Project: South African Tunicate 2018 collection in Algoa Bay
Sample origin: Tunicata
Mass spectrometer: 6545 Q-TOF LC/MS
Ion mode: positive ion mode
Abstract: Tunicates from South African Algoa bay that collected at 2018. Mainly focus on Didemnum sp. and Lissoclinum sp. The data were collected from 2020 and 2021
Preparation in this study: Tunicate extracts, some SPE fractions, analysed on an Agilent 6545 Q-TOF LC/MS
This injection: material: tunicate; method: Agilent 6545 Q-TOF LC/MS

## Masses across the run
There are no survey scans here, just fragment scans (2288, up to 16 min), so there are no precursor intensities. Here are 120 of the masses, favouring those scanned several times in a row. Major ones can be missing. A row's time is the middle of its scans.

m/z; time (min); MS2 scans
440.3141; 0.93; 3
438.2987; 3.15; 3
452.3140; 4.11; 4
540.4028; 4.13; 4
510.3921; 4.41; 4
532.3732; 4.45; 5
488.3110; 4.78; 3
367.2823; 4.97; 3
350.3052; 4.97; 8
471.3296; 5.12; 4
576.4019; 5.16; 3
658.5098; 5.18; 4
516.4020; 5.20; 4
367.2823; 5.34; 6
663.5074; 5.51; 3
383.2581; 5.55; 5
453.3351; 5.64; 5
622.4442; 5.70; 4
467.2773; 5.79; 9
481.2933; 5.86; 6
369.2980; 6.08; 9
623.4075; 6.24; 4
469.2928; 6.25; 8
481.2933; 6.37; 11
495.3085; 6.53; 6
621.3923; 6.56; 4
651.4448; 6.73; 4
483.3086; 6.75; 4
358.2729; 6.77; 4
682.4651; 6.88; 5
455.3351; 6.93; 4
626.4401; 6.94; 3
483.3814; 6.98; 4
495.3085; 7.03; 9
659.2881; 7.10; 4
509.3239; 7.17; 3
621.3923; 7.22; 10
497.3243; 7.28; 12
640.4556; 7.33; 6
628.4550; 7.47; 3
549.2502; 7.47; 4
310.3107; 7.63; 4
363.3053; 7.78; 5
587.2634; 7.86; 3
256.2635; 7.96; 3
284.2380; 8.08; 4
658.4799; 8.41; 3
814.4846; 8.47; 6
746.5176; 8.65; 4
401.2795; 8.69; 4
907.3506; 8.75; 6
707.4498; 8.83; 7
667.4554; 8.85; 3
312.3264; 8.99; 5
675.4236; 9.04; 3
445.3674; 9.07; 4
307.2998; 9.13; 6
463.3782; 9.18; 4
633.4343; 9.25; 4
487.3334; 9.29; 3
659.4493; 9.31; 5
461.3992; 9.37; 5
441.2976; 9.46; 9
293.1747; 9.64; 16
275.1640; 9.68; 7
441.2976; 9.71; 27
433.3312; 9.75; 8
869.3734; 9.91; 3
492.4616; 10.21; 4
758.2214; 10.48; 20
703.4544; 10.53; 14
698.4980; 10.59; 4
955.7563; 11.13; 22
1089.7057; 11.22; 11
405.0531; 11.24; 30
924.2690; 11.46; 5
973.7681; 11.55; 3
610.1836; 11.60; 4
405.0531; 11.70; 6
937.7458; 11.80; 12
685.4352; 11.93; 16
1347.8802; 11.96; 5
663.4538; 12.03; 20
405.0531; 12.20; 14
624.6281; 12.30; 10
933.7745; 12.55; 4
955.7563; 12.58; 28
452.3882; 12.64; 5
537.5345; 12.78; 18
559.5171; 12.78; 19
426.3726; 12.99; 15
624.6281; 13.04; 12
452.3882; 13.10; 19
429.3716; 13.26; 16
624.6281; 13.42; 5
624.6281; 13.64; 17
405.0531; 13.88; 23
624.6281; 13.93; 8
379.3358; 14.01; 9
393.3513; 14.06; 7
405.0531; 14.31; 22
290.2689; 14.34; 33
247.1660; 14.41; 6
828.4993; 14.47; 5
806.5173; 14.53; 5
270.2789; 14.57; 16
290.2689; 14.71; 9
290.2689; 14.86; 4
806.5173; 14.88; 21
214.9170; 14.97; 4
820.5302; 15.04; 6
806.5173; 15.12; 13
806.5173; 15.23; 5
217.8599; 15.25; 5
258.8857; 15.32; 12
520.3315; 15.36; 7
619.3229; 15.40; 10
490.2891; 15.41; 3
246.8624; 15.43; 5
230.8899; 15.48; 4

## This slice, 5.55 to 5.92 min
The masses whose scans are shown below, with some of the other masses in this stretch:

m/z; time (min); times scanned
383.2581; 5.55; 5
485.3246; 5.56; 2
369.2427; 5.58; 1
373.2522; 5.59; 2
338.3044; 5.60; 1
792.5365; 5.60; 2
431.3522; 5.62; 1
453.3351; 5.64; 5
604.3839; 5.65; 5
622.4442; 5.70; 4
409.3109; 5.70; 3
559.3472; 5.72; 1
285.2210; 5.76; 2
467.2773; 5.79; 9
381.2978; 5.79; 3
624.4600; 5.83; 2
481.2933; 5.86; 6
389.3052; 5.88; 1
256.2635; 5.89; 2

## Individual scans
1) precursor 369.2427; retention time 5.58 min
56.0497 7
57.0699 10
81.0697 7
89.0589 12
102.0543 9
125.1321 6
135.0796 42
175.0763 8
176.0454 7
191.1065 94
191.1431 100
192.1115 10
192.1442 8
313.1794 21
Ion C24H33O3+, likely [M+H]+ of C24H32O3; structure open. (p = 0.87).
Peak assignments:
- 57.0699 C4H9+
- 81.0697 C6H9+
- 125.1321 C9H17+
- 135.0796 C9H11O+
- 191.1065 C12H15O2+
- 191.1431 C13H19O+
- 313.1794 C20H25O3+

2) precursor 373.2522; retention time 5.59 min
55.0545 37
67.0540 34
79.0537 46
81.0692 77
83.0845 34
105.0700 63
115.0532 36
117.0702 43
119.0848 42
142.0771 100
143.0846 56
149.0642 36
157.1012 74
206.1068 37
Low-mass fragments fit 157.1012 C12H13+, 143.0846 C11H11+, 119.0848 C9H11+, 117.0702 C9H9+, 105.0700 C8H9+, 81.0692 C6H9+, 79.0537 C6H7+, 67.0540 C5H7+, 55.0545 C4H7+. No confident formula. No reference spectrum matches.

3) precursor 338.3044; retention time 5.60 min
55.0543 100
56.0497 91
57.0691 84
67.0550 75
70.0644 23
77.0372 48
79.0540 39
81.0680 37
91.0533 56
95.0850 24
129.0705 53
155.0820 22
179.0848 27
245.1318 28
Low-mass fragments fit 129.0705 C10H9+, 95.0850 C7H11+, 91.0533 C7H7+, 79.0540 C6H7+, 70.0644 C4H8N+, 67.0550 C5H7+, 57.0691 C4H9+, 56.0497 C3H6N+, 55.0543 C4H7+. Tentative formulas, best first: C21H40NO2+ 0.48. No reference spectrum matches.

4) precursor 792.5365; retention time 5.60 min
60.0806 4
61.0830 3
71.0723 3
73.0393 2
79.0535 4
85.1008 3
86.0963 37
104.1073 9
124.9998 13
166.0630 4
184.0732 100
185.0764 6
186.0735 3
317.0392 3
Low-mass fragments fit 104.1073 C5H14NO+, 86.0963 C5H12N+. No confident formula. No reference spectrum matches.

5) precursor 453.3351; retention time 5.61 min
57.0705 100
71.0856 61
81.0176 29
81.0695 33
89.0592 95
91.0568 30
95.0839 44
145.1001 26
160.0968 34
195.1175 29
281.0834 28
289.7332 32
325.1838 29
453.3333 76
Ion C28H46NaO3+, likely [M+Na]+ of C28H46O3; structure open. Another ion of the same compound would help confirm this. (p = 0.71).
Peak assignments:
- 57.0705 C4H9+
- 71.0856 C5H11+
- 81.0695 C6H9+
- 145.1001 C11H13+
- 195.1175 C15H15+
- 453.3333 precursor

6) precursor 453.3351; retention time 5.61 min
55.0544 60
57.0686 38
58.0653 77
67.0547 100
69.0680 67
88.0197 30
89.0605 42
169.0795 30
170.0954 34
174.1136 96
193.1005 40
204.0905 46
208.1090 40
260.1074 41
Low-mass fragments fit 170.0954 C12H12N+, 89.0605 C4H9O2+, 67.0547 C5H7+, 58.0653 C3H8N+, 55.0544 C4H7+. No confident formula. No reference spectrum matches.

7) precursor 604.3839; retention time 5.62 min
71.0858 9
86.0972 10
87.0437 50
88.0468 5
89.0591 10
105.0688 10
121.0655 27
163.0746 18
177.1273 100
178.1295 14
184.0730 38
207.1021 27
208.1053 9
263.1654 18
Low-mass fragments fit 121.0655 C8H9O+, 89.0591 C4H9O2+, 87.0437 C4H7O2+, 86.0972 C5H12N+, 71.0858 C5H11+. No confident formula. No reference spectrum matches.

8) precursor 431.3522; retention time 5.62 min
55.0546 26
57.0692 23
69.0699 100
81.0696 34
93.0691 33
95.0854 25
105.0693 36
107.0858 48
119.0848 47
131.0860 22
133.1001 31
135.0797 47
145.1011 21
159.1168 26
Appears at about the same time as scan 5, and the two masses fit one molecule, C28H46O3, as [M+Na]+ there and [M+H]+ here. The ion is then C28H47O3+.
Peak assignments:
- 55.0546 C4H7+
- 57.0692 C4H9+
- 69.0699 C5H9+
- 81.0696 C6H9+
- 93.0691 C7H9+
- 95.0854 C7H11+
- 105.0693 C8H9+
- 107.0858 C8H11+
- 119.0848 C9H11+
- 131.0860 C10H11+
- 133.1001 C10H13+
- 135.0797 C9H11O+
- 145.1011 C11H13+
- 159.1168 C12H15+

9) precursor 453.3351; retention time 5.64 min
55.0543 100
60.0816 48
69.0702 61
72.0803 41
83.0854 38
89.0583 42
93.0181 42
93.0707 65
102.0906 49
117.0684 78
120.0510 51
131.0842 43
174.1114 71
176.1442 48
Low-mass fragments fit 93.0707 C7H9+, 83.0854 C6H11+, 72.0803 C4H10N+, 69.0702 C5H9+, 60.0816 C3H10N+, 55.0543 C4H7+. No confident formula. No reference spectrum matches.

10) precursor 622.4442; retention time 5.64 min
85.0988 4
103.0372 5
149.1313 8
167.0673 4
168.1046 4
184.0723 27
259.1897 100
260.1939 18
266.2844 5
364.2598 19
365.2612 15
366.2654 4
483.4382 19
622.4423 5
A weak lead: PE O-27:1;O, C32H64NO8P, [M+H]+. (p = 0.81).
Peak assignments:
- 184.0723 C5H15NO4P+
- 259.1897 C14H27O4+
- 266.2844 C18H36N+
- 364.2598 C18H39NO4P+
- 483.4382 C30H59O4+
- 622.4423 precursor

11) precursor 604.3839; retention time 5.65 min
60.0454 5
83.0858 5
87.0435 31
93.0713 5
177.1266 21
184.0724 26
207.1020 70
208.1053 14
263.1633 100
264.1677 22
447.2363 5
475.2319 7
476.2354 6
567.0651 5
Likely Cc1cc(CCC(=O)OCCOCCOCCOC(=O)CCc2cc(C)c(O)c(C(C)(C)C)c2)cc(C(C)(C)C)c1O (C34H50O8, [M+NH4]+). (p = 0.70). Class: Benzene and substituted derivatives.
Peak assignments:
- 83.0858 C6H11+
- 87.0435 C4H7O2+
- 177.1266 C12H17O+ (piece *Cc1cc(C)c(O)c(C(C)(C)C)c1)
- 207.1020 C12H15O3+
- 263.1633 C16H23O3+ (piece *CCOC(=O)CCc1cc(C)c(O)c(C(C)(C)C)c1)
- 447.2363 C25H35O7+
- 475.2319 C26H35O8+
Possible structures for C34H50O8 [M+NH4]+ (probability):
- Cc1cc(CCC(=O)OCCOCCOCCOC(=O)CCc2cc(C)c(O)c(C(C)(C)C)c2)cc(C(C)(C)C)c1O 0.70
- Cc1cc(O)c(C(C)(C)C)cc1CCC(=O)OCCOCCOCCOC(=O)CCc1cc(C(C)(C)C)c(O)cc1C 0.05
- other 0.25

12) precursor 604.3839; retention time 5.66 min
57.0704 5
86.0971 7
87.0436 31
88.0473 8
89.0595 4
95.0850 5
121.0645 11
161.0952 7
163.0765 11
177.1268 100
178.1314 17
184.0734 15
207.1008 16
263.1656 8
Ion C34H54NO8+, likely [M+NH4]+ of C34H50O8; structure open. (p = 0.92).
Peak assignments:
- 57.0704 C4H9+
- 87.0436 C4H7O2+
- 95.0850 C7H11+
- 121.0645 C8H9O+
- 161.0952 C11H13O+
- 177.1268 C12H17O+
- 207.1008 C12H15O3+

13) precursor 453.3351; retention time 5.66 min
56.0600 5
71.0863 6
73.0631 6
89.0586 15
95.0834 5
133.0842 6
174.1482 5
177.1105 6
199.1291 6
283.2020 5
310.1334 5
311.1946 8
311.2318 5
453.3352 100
Composition C28H46NaO3+; not identified further. Another ion of the same compound would help confirm this.

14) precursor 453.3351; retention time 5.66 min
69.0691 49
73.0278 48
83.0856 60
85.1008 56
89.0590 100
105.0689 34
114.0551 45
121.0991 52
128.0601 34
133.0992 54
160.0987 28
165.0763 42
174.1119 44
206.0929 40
Low-mass fragments fit 114.0551 C5H8NO2+, 89.0590 C4H9O2+, 85.1008 C6H13+, 83.0856 C6H11+, 73.0278 C3H5O2+, 69.0691 C5H9+. No confident formula. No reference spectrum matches.

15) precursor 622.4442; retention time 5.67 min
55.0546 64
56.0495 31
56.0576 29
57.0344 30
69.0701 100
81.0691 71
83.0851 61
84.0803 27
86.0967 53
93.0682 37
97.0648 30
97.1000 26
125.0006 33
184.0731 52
Level 3: PC 24:0 | C32H64NO8P | [M+H]+. Sum composition; the individual chains are not resolved.
Peak assignments:
- 55.0546 C4H7+
- 56.0495 C3H6N+
- 57.0344 C3H5O+
- 69.0701 C5H9+
- 81.0691 C6H9+
- 83.0851 C6H11+
- 84.0803 C5H10N+
- 86.0967 C5H12N+
- 97.0648 C6H9O+
- 125.0006 C2H6O4P+
- 184.0731 C5H15NO4P+

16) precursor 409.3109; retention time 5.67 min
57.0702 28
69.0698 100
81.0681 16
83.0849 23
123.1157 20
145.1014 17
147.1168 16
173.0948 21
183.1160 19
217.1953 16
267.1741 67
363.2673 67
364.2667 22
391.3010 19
Tentative composition C28H41O2+. (p = 0.80).
Peak assignments:
- 57.0702 C4H9+
- 69.0698 C5H9+
- 83.0849 C6H11+
- 145.1014 C11H13+
- 147.1168 C11H15+
- 183.1160 C14H15+
- 217.1953 C16H25+
- 267.1741 C19H23O+
- 363.2673 C26H35O+
- 391.3010 C28H39O+

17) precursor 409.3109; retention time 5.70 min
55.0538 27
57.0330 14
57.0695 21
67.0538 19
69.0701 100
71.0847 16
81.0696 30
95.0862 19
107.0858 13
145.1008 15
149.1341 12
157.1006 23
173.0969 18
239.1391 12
Tentative composition C28H41O2+. A better scan would help confirm this. (p = 0.78).
Peak assignments:
- 55.0538 C4H7+
- 57.0330 C3H5O+
- 57.0695 C4H9+
- 67.0538 C5H7+
- 69.0701 C5H9+
- 71.0847 C5H11+
- 81.0696 C6H9+
- 95.0862 C7H11+
- 107.0858 C8H11+
- 145.1008 C11H13+
- 157.1006 C12H13+
- 173.0969 C12H13O+

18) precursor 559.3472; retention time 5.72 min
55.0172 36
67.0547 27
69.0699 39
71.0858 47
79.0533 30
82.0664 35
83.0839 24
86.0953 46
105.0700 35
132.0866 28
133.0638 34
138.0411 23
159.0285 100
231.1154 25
Low-mass fragments fit 105.0700 C8H9+, 71.0858 C5H11+, 69.0699 C5H9+, 67.0547 C5H7+, 55.0172 C3H3O+. No confident formula. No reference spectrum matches.

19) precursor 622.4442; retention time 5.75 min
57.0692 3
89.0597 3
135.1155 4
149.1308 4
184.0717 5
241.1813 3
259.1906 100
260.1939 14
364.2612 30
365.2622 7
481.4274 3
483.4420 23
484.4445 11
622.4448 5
A weak lead: PE O-27:1;O, C32H64NO8P, [M+H]+. (p = 0.82).
Peak assignments:
- 259.1906 C14H27O4+
- 364.2612 C18H39NO4P+
- 483.4420 C30H59O4+
- 622.4448 precursor

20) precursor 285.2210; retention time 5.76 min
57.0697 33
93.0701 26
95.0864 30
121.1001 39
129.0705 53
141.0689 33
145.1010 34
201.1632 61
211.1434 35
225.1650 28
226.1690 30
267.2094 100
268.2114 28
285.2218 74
Composition C20H29O+; not identified further. (p = 0.98).
Peak assignments:
- 57.0697 C4H9+
- 93.0701 C7H9+
- 95.0864 C7H11+
- 121.1001 C9H13+
- 129.0705 C10H9+
- 141.0689 C11H9+
- 145.1010 C11H13+
- 201.1632 C15H21+
- 267.2094 C20H27+
- 285.2218 precursor
Possible structures (probability):
- 3,4-didehydro retinol, CC(C=CC1=C(C)C=CCC1(C)C)=CC=CC(C)=CCO as [M+H]+ 0.23
- 4-hydroxyretinol, CC(C=CC1=C(C)C(O)CCC1(C)C)=CC=CC(C)=CCO as [M+H-H2O]+ 0.04
- other 0.73

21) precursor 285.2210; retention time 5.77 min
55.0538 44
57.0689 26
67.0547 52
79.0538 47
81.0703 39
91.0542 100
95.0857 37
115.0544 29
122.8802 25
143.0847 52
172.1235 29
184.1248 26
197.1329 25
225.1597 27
Composition C20H29O+; not identified further. (p = 0.96).
Peak assignments:
- 55.0538 C4H7+
- 57.0689 C4H9+
- 67.0547 C5H7+
- 79.0538 C6H7+
- 81.0703 C6H9+
- 91.0542 C7H7+
- 95.0857 C7H11+
- 115.0544 C9H7+
- 143.0847 C11H11+
- 184.1248 C14H16+•
- 197.1329 C15H17+

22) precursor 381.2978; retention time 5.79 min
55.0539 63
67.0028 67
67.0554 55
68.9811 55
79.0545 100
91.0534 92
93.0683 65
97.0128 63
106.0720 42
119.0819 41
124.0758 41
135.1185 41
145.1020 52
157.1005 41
Low-mass fragments fit 157.1005 C12H13+, 145.1020 C11H13+, 124.0758 C7H10NO+, 91.0534 C7H7+, 79.0545 C6H7+, 55.0539 C4H7+. No confident formula. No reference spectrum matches.

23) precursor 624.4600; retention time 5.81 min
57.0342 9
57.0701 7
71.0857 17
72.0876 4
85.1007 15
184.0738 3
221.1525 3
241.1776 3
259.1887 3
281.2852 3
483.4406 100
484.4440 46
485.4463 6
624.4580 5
Neutral losses: C2H8NO4P to 483.4406. Low-mass fragments fit 85.1007 C6H13+, 71.0857 C5H11+, 57.0701 C4H9+, 57.0342 C3H5O+. No confident formula. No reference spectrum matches.

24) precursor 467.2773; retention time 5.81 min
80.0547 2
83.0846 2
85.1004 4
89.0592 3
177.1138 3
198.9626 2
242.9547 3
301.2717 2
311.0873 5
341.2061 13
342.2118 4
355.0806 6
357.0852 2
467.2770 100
Tentative composition C25H35N6O3+. A better scan would help confirm this.

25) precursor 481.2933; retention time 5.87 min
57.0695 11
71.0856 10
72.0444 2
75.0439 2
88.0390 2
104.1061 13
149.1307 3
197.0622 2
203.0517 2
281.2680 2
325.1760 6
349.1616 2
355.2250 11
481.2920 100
Low-mass fragments fit 104.1061 C5H14NO+, 88.0390 C3H6NO2+, 75.0439 C3H7O2+, 72.0444 C3H6NO+, 71.0856 C5H11+, 57.0695 C4H9+. No confident formula. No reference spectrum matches.

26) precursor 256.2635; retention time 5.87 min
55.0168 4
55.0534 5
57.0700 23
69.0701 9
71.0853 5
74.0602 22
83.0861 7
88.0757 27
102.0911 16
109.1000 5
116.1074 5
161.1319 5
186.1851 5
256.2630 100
[M+H]+ of C16H33NO; probably Palmitamide, CCCCCCCCCCCCCCCC(N)=O or a near isomer. (p = 0.83).
Peak assignments:
- 55.0168 C3H3O+
- 55.0534 C4H7+
- 57.0700 C4H9+
- 69.0701 C5H9+
- 71.0853 C5H11+
- 74.0602 C3H8NO+
- 83.0861 C6H11+
- 88.0757 C4H10NO+
- 102.0911 C5H12NO+
- 116.1074 C6H14NO+
- 186.1851 C11H24NO+
- 256.2630 precursor

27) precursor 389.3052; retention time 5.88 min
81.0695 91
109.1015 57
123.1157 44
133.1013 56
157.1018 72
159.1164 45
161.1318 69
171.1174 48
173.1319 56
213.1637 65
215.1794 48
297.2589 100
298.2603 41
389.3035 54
Composition C25H41O3+; not identified further. (p = 1.00).
Peak assignments:
- 81.0695 C6H9+
- 109.1015 C8H13+
- 133.1013 C10H13+
- 157.1018 C12H13+
- 159.1164 C12H15+
- 161.1318 C12H17+
- 171.1174 C13H15+
- 173.1319 C13H17+
- 213.1637 C16H21+
- 215.1794 C16H23+
- 297.2589 C22H33+
- 389.3035 precursor

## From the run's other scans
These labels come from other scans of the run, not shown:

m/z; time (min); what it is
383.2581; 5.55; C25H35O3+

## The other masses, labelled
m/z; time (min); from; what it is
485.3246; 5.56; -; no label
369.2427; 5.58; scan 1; probably C24H32O3 [M+H]+
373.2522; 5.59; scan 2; no label
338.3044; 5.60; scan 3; no label
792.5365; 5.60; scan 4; no label
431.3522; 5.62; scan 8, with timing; probably [M+H]+ of the molecule that gives 453.3351 (C28H46O3)
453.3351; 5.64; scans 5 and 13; probably C28H46O3 [M+Na]+
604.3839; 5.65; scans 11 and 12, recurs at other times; likely Cc1cc(CCC(=O)OCCOCCOCCOC(=O)CCc2cc(C)c(O)c(C(C)(C)C)c2)cc(C(C)(C)C)c1O, C34H50O8 [M+NH4]+, usually a lab contaminant (perhaps background, or a peak's tail)
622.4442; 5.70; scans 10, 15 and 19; PC 24:0, C32H64NO8P [M+H]+
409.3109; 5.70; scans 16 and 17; tentatively C28H41O2+
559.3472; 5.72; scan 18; no label
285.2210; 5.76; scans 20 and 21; C20H29O+
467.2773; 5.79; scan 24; tentatively C25H35N6O3+
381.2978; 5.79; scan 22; no label
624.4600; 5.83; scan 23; no label
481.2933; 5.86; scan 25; no label
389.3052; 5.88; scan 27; C25H41O3+
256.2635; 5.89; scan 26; likely Palmitamide or an isomer, C16H33NO [M+H]+, usually a lab contaminant

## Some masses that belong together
- At 5.64 min, 2 masses probably come from one molecule, C28H46O3: 453.3351 [M+Na]+ and 431.3522 [M+H]+.